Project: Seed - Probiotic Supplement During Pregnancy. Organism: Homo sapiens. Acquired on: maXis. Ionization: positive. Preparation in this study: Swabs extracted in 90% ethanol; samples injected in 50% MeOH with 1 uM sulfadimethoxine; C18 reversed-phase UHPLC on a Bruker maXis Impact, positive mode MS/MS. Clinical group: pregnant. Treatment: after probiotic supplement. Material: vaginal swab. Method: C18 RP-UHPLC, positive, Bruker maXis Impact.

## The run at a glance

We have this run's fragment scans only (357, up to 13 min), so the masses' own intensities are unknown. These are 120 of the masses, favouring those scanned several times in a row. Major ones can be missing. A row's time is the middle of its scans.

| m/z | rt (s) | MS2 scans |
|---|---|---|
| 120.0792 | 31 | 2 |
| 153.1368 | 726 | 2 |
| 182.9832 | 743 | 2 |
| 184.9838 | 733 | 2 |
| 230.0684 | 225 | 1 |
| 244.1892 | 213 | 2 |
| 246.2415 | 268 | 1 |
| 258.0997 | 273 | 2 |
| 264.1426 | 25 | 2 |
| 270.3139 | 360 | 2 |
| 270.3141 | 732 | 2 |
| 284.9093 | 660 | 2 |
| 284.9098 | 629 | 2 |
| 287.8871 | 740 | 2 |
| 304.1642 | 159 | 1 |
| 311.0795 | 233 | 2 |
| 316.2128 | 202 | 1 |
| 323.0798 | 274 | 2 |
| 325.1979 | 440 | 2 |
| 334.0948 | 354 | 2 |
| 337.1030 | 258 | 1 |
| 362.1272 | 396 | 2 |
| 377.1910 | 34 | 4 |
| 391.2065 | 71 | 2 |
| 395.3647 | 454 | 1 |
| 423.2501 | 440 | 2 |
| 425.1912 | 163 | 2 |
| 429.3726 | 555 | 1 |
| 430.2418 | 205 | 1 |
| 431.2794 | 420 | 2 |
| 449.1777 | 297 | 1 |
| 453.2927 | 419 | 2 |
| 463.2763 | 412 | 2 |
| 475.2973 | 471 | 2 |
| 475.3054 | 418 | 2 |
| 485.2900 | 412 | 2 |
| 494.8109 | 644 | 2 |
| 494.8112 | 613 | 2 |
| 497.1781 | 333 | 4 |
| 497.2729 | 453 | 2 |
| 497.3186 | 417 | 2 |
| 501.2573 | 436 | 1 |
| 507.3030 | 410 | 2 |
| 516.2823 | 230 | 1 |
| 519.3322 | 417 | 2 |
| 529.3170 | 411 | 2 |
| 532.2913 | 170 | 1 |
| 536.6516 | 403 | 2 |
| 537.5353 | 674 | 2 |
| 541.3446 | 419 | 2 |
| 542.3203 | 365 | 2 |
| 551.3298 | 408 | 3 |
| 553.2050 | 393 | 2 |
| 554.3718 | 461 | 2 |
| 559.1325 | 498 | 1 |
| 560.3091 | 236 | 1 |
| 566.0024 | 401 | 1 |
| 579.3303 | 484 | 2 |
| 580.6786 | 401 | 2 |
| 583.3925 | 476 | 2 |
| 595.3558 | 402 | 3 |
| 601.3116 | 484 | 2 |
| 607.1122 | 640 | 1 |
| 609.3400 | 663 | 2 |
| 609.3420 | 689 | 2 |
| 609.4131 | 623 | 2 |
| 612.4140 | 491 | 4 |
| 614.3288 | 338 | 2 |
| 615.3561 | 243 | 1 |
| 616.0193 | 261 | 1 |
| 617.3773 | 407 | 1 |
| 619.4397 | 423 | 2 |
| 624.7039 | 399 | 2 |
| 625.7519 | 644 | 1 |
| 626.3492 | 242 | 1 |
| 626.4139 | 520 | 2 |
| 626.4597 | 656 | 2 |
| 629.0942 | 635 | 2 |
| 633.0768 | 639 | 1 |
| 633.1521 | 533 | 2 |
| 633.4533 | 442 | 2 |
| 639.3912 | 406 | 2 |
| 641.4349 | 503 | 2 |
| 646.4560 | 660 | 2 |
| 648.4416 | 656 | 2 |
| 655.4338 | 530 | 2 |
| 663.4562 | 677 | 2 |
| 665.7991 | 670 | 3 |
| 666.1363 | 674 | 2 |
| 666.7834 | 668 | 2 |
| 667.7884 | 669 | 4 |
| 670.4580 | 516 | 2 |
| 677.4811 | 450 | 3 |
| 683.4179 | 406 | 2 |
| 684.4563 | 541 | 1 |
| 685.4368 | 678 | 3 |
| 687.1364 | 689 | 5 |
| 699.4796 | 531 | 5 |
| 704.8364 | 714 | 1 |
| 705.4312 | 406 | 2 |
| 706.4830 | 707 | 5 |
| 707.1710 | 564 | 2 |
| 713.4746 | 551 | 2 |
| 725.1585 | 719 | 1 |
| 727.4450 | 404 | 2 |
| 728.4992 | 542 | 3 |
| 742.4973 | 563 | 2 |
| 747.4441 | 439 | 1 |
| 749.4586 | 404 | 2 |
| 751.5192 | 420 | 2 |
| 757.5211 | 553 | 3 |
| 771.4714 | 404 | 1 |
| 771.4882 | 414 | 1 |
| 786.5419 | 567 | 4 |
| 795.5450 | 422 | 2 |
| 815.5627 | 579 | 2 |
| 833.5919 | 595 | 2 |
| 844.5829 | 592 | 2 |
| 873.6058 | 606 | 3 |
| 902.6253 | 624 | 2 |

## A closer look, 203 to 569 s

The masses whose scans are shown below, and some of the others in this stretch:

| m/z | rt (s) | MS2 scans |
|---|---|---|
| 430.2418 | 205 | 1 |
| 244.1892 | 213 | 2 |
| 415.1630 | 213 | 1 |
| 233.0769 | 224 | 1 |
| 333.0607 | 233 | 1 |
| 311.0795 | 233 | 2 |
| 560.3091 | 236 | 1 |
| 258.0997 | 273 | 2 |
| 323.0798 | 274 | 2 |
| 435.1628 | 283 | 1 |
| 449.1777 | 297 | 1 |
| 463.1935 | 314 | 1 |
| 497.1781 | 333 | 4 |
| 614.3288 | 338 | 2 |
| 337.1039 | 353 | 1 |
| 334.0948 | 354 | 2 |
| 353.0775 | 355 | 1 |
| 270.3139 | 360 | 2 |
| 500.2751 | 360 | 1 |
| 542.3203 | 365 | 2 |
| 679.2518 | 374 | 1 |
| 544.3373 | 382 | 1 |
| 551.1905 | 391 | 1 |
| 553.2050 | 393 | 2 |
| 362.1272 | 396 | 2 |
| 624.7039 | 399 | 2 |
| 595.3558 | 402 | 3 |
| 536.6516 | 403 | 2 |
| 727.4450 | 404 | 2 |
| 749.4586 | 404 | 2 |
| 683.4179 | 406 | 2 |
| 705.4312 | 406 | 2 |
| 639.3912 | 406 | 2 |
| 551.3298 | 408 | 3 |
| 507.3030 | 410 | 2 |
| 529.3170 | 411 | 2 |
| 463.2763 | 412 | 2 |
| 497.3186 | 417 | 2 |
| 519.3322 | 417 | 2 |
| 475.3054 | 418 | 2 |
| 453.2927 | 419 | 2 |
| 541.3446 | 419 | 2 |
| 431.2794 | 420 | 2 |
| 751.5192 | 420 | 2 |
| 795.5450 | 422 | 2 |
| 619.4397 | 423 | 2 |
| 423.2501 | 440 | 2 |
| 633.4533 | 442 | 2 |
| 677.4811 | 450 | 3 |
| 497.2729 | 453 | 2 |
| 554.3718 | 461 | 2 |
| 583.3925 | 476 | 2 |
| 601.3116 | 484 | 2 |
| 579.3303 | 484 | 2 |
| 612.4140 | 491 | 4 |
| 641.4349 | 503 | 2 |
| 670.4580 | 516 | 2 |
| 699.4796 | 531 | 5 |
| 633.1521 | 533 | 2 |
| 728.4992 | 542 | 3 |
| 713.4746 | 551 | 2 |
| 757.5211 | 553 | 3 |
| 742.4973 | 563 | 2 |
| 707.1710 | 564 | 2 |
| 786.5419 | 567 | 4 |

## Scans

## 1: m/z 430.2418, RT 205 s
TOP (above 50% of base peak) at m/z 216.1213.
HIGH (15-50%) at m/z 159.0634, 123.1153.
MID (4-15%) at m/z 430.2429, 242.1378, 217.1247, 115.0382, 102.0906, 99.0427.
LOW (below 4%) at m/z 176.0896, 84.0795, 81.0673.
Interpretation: Likely COC(=O)CCC(=O)OCCN1C(C)(C)CC(OC(=O)CCC(=O)OC)CC1(C)C (C21H35NO8, [M+H]+). Confidence 0.78.
Peaks: 99.0427 C5H7O2+; 102.0906 C5H12NO+; 115.0382 C5H7O3+ (*C(=O)CCC(=O)OC); 123.1153 C9H15+; 216.1213 C10H18NO4+; 242.1378 C12H20NO4+; 430.2429 precursor
Possible structures for C21H35NO8 [M+H]+ (probability): 0.78 COC(=O)CCC(=O)OCCN1C(C)(C)CC(OC(=O)CCC(=O)OC)CC1(C)C; 0.22 something else

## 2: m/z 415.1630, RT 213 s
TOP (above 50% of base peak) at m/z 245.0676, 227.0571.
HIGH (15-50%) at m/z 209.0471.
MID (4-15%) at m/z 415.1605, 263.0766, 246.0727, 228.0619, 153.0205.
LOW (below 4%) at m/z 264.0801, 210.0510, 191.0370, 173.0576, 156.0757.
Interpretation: Tentative formulas, best first: C20H23N4O6+ 0.23.

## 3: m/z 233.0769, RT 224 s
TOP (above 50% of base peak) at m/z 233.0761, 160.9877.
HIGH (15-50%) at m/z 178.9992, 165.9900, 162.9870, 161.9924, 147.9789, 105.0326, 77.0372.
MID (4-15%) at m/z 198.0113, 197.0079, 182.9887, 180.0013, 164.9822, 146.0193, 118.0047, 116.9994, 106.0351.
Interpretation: Composition C11H14NaO4+; not identified further. Some main peaks are unassigned, so the spectrum may be mixed.

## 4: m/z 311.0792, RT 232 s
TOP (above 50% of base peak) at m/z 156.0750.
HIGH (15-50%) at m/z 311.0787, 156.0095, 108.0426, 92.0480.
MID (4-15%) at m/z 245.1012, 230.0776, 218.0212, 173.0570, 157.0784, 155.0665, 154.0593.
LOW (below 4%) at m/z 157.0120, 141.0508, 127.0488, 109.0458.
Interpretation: Composition C12H15N4O4S+; not identified further. A better scan would help confirm this. Confidence 0.98.
Peaks: 92.0480 C6H6N+; 173.0570 C6H9N2O4+; 245.1012 C12H13N4O2+ (H2O2S lost); 311.0787 precursor

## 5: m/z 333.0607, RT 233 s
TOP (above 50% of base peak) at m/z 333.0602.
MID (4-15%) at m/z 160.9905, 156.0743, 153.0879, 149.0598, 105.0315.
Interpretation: [M+Na]+ of C12H14N4O4S; a weak lead is Sulfadimethoxine, COc1cc(NS(=O)(=O)c2ccc(N)cc2)nc(OC)n1 or something close to it. Another ion of the same compound would help confirm this. Confidence 0.65.
Peaks: 149.0598 C9H9O2+; 333.0602 precursor

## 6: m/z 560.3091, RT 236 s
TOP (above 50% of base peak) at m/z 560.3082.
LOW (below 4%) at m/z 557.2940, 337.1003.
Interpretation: Best ion formula, uncertain: C27H46NO11+. A better scan would help confirm this. Confidence 0.89.

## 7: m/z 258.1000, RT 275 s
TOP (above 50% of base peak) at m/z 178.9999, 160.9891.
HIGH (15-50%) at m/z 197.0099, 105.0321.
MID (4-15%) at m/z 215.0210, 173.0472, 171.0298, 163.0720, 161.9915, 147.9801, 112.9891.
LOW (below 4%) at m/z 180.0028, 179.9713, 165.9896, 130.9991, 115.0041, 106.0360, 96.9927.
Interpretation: Reads as metal adduct ion. Confidence 0.55.

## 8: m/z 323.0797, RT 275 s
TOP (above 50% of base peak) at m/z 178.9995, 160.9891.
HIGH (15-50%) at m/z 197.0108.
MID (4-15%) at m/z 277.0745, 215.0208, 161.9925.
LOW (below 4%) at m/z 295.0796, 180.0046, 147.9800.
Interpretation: Reads as metal adduct ion. Confidence 0.71.

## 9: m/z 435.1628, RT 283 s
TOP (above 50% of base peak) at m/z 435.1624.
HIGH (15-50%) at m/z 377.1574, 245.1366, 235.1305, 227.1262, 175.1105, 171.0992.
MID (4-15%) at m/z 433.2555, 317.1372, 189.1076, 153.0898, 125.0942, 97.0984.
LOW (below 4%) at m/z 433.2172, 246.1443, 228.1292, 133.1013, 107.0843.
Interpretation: Best ion formula, uncertain: C20H28NaO9+. A better scan would help confirm this. Confidence 0.70.
Peaks: 125.0942 C6H14NaO+; 133.1013 C10H13+; 171.0992 C7H16NaO3+; 435.1624 precursor

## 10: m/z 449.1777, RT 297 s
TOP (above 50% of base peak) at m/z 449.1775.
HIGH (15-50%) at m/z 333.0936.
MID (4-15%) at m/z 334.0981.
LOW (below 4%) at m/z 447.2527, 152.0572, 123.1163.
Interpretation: Best ion formula, uncertain: C21H30NaO9+. A better scan would help confirm this. Confidence 0.71.
Peaks: 333.0936 C15H18NaO7+; 449.1775 precursor

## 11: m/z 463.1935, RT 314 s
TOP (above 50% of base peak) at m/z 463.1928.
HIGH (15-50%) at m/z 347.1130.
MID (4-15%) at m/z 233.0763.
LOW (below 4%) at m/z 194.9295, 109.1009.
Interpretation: Best ion formula, uncertain: C22H32NaO9+. A better scan would help confirm this. Confidence 0.79.
Peaks: 109.1009 C8H13+; 233.0763 C11H14NaO4+; 347.1130 C16H20NaO7+; 463.1928 precursor

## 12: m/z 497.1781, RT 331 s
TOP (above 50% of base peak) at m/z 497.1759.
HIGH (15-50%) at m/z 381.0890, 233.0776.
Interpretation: Best ion formula, uncertain: C25H30NaO9+. A better scan would help confirm this.

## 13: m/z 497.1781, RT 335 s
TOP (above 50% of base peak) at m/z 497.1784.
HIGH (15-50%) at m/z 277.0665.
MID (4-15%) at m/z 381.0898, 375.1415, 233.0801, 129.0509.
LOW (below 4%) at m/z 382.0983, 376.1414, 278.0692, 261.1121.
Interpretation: Ion C25H30NaO9+, likely [M+Na]+ of C25H30O9; structure open. Confidence 0.90.
Peaks: 129.0509 C4H10NaO3+; 277.0665 C12H14NaO6+; 497.1784 precursor

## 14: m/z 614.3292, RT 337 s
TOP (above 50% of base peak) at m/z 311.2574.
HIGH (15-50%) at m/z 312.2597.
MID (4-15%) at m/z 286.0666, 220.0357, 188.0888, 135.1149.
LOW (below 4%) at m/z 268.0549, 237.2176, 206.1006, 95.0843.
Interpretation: Best ion formula, uncertain: C27H53NO12P+. Confidence 0.62.
Peaks: 220.0357 C7H11NO5P+; 311.2574 C19H35O3+
Possible structures for C27H52NO12P [M+H]+ (probability): 0.09 CCCCCCC=CCCCCCCCC(=O)OC(CO)COP(=O)(O)OCCNCC1(O)OCC(O)C(O)C1O (in silico); 0.05 CCCCCCC=CCCCCCCCC(=O)OCC(O)COP(=O)(O)OCCNCC1(O)OCC(O)C(O)C1O (in silico); 0.86 something else

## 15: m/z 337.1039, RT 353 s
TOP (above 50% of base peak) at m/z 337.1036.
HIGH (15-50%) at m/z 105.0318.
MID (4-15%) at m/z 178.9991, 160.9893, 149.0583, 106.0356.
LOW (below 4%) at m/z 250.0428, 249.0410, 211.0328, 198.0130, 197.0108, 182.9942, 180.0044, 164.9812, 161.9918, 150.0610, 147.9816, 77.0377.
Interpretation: Likely Diethylene glycol dibenzoate, O=C(OCCOCCOC(=O)c1ccccc1)c1ccccc1 (C18H18O5, [M+Na]+). Confidence 0.85. Likely class: Benzene and substituted derivatives.
Possible structures for C18H18O5 [M+Na]+ (probability): 0.85 Diethylene glycol dibenzoate, O=C(OCCOCCOC(=O)c1ccccc1)c1ccccc1; 0.15 something else

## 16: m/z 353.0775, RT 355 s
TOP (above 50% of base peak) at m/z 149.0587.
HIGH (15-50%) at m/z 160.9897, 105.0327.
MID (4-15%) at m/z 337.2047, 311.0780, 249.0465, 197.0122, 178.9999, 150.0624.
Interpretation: Comes out with scan 15, and together they fit one molecule, C18H18O5, as [M+Na]+ there and [M+K]+ here. Likely Diethylene glycol dibenzoate, O=C(OCCOCCOC(=O)c1ccccc1)c1ccccc1 (C18H18O5, [M+K]+). Confidence 0.84.
Peaks: 105.0327 C7H5O+ benzoyl; 149.0587 C9H9O2+ (*CCOC(=O)c1ccccc1)
Possible structures for C18H18O5 [M+K]+ (probability): 0.84 Diethylene glycol dibenzoate, O=C(OCCOCCOC(=O)c1ccccc1)c1ccccc1; 0.16 something else

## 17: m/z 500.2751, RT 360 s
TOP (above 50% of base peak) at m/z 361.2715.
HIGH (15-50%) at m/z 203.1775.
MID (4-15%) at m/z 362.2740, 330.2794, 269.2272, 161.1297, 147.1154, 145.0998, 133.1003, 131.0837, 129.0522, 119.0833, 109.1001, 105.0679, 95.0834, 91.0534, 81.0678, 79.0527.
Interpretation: Tentatively the lipid LPE 18:2 (C23H44NO7P, [M+Na]+). A better scan would help confirm this. Confidence 0.67.
Peaks: 129.0522 C4H10NaO3+; 361.2715 C21H38NaO3+

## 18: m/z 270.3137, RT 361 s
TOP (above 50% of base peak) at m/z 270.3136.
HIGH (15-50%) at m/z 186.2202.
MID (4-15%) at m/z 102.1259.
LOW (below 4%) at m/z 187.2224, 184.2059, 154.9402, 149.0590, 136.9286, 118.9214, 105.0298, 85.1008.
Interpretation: Composition C18H40N+; not identified further. A better scan would help confirm this. Confidence 0.95.
Peaks: 85.1008 C6H13+; 184.2059 C12H26N+ (C6H14 lost); 186.2202 C12H28N+ (C6H12 lost); 270.3136 precursor

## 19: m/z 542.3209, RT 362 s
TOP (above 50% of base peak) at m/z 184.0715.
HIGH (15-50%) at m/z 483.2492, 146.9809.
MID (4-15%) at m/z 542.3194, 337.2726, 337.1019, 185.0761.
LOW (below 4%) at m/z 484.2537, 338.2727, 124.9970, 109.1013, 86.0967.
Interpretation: Best ion formula, uncertain: C26H50NNaO7P+. Confidence 0.87. Likely class: Glycerophospholipids.
Peaks: 146.9809 C2H5NaO4P+; 483.2492 C23H41NaO7P+ (C3H9N lost); 542.3194 precursor

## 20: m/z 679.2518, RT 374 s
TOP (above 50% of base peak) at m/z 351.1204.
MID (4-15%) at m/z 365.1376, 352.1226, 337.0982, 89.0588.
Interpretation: Best ion formula, uncertain: C38H40NaO10+. Confidence 0.60.

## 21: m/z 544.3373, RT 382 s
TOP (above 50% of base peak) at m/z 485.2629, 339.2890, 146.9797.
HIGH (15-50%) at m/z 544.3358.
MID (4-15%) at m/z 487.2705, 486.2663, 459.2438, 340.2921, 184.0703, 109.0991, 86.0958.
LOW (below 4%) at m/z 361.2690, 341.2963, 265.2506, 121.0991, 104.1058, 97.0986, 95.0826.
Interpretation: Composition C26H52NNaO7P+; not identified further. Confidence 1.00.
Peaks: 86.0958 C5H12N+; 459.2438 C21H41NaO7P+ (C5H11N lost); 485.2629 C23H43NaO7P+ (C3H9N lost); 544.3358 precursor

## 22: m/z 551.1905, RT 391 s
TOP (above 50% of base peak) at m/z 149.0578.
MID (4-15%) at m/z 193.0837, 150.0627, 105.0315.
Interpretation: Best ion formula, uncertain: C30H31O10+. A better scan would help confirm this. Some main peaks are unassigned, so the spectrum may be mixed.

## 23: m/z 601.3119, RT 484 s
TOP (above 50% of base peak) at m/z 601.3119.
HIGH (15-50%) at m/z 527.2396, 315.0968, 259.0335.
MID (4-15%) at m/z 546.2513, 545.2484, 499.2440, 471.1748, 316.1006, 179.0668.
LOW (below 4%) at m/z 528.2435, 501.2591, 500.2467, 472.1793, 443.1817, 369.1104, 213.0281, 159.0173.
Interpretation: Ion C28H51NaO10P+, likely [M+Na]+ of C28H51O10P; structure open. Confidence 0.85.
Peaks: 159.0173 C4H9NaO3P+; 179.0668 C8H12NaO3+; 213.0281 C7H11NaO4P+; 369.1104 C15H23NaO7P+; 443.1817 C19H33NaO8P+; 471.1748 C20H33NaO9P+; 527.2396 C24H41NaO9P+ (C4H10O lost); 545.2484 C24H43NaO10P+ (C4H8 lost); 601.3119 precursor

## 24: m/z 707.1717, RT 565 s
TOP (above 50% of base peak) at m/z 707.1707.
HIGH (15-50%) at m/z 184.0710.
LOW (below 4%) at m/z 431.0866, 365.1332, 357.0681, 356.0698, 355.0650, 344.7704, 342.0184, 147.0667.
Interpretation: Reads as siloxane background ion. A better scan would help confirm this. Confidence 0.93.

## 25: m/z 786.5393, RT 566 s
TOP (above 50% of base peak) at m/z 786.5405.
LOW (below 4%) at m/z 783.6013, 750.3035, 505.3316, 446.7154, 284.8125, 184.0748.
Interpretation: Best ion formula, uncertain: C44H78NNaO7P+. Another ion of the same compound would help confirm this.

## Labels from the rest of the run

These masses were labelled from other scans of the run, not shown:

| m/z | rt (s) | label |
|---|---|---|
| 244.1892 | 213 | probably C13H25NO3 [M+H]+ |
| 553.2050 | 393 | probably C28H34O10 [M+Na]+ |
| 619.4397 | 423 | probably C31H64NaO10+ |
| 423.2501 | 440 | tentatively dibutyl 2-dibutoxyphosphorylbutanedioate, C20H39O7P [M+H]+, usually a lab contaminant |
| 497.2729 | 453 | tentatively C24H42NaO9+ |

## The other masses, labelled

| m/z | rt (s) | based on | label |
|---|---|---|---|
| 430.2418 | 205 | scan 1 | likely COC(=O)CCC(=O)OCCN1C(C)(C)CC(OC(=O)CCC(=O)OC)CC1(C)C, C21H35NO8 [M+H]+, usually a lab contaminant |
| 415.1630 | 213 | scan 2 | unknown |
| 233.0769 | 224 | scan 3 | probably C11H14NaO4+ (the spectrum may be mixed) |
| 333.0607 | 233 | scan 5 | tentatively Sulfadimethoxine or an isomer, C12H14N4O4S [M+Na]+, often an added standard |
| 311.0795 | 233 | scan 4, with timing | probably [M+H]+ of the molecule that gives 333.0607 (tentatively Sulfadimethoxine or an isomer), often an added standard |
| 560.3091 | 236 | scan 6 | tentatively C27H46NO11+, in a PEG-type series, so probably a contaminant |
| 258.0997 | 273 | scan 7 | probably a metal adduct ion |
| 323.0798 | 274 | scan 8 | probably a metal adduct ion |
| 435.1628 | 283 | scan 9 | tentatively C20H28NaO9+ |
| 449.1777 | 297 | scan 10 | tentatively C21H30NaO9+ |
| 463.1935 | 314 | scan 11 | tentatively C22H32NaO9+ |
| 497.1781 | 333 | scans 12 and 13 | probably C25H30O9 [M+Na]+ |
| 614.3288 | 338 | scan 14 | tentatively C27H53NO12P+ |
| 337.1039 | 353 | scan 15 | likely Diethylene glycol dibenzoate, C18H18O5 [M+Na]+, usually a lab contaminant |
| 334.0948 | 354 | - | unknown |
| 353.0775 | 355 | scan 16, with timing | probably [M+K]+ of the molecule that gives 337.1039 (likely Diethylene glycol dibenzoate), usually a lab contaminant |
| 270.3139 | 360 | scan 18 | probably C18H40N+ |
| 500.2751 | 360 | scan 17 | tentatively LPE 18:2, C23H44NO7P [M+Na]+ |
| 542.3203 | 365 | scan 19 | tentatively C26H50NNaO7P+ |
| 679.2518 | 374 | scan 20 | tentatively C38H40NaO10+ |
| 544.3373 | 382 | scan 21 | C26H52NNaO7P+ |
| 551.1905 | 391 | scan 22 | tentatively C30H31O10+ (the spectrum may be mixed) |
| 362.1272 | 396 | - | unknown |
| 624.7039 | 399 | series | likely a PEG-type polymer or detergent, one of a series 44.026 Da apart in neutral mass |
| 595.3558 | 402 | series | likely a PEG-type polymer or detergent, one of a series 44.026 Da apart in neutral mass |
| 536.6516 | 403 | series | likely a PEG-type polymer or detergent, one of a series 44.026 Da apart in neutral mass |
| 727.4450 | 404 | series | likely a PEG-type polymer or detergent, one of a series 44.026 Da apart in neutral mass |
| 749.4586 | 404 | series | likely a PEG-type polymer or detergent, one of a series 44.026 Da apart in neutral mass |
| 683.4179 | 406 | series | likely a PEG-type polymer or detergent, one of a series 44.026 Da apart in neutral mass |
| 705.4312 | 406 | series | likely a PEG-type polymer or detergent, one of a series 44.026 Da apart in neutral mass |
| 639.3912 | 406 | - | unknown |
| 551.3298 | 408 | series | likely a PEG-type polymer or detergent, one of a series 44.026 Da apart in neutral mass |
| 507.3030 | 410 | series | likely a PEG-type polymer or detergent, one of a series 44.026 Da apart in neutral mass |
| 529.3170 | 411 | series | likely a PEG-type polymer or detergent, one of a series 44.026 Da apart in neutral mass |
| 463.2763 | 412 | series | likely a PEG-type polymer or detergent, one of a series 44.026 Da apart in neutral mass |
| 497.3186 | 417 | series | likely a PEG-type polymer or detergent, one of a series 44.026 Da apart in neutral mass |
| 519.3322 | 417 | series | likely a PEG-type polymer or detergent, one of a series 44.026 Da apart in neutral mass |
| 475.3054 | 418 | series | likely a PEG-type polymer or detergent, one of a series 44.026 Da apart in neutral mass |
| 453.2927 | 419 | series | likely a PEG-type polymer or detergent, one of a series 44.026 Da apart in neutral mass |
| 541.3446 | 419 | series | likely a PEG-type polymer or detergent, one of a series 44.026 Da apart in neutral mass |
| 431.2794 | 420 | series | likely a PEG-type polymer or detergent, one of a series 44.026 Da apart in neutral mass |
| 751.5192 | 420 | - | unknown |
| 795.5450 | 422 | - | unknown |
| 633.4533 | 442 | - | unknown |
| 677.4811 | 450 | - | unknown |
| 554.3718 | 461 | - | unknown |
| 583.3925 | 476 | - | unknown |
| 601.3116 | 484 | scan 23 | probably C28H51O10P [M+Na]+ |
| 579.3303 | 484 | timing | probably [M+H]+ of the molecule that gives 601.3116 (C28H51O10P) |
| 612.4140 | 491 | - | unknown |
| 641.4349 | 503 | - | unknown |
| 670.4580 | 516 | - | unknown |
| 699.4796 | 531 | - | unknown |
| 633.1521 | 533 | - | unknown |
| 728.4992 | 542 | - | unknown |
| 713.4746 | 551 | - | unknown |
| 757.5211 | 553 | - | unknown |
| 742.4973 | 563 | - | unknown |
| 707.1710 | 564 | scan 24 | probably a siloxane background ion |
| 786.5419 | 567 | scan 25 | tentatively C44H78NNaO7P+ |

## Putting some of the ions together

- At 233 s, 2 masses probably come from one molecule, tentatively Sulfadimethoxine or an isomer (C12H14N4O4S), often an added standard: 333.0607 [M+Na]+ and 311.0795 [M+H]+.
- At 353 s, 2 masses probably come from one molecule, likely Diethylene glycol dibenzoate (C18H18O5), usually a lab contaminant: 337.1039 [M+Na]+ and 353.0775 [M+K]+.
- At 484 s, 2 masses probably come from one molecule, C28H51O10P: 601.3116 [M+Na]+ and 579.3303 [M+H]+.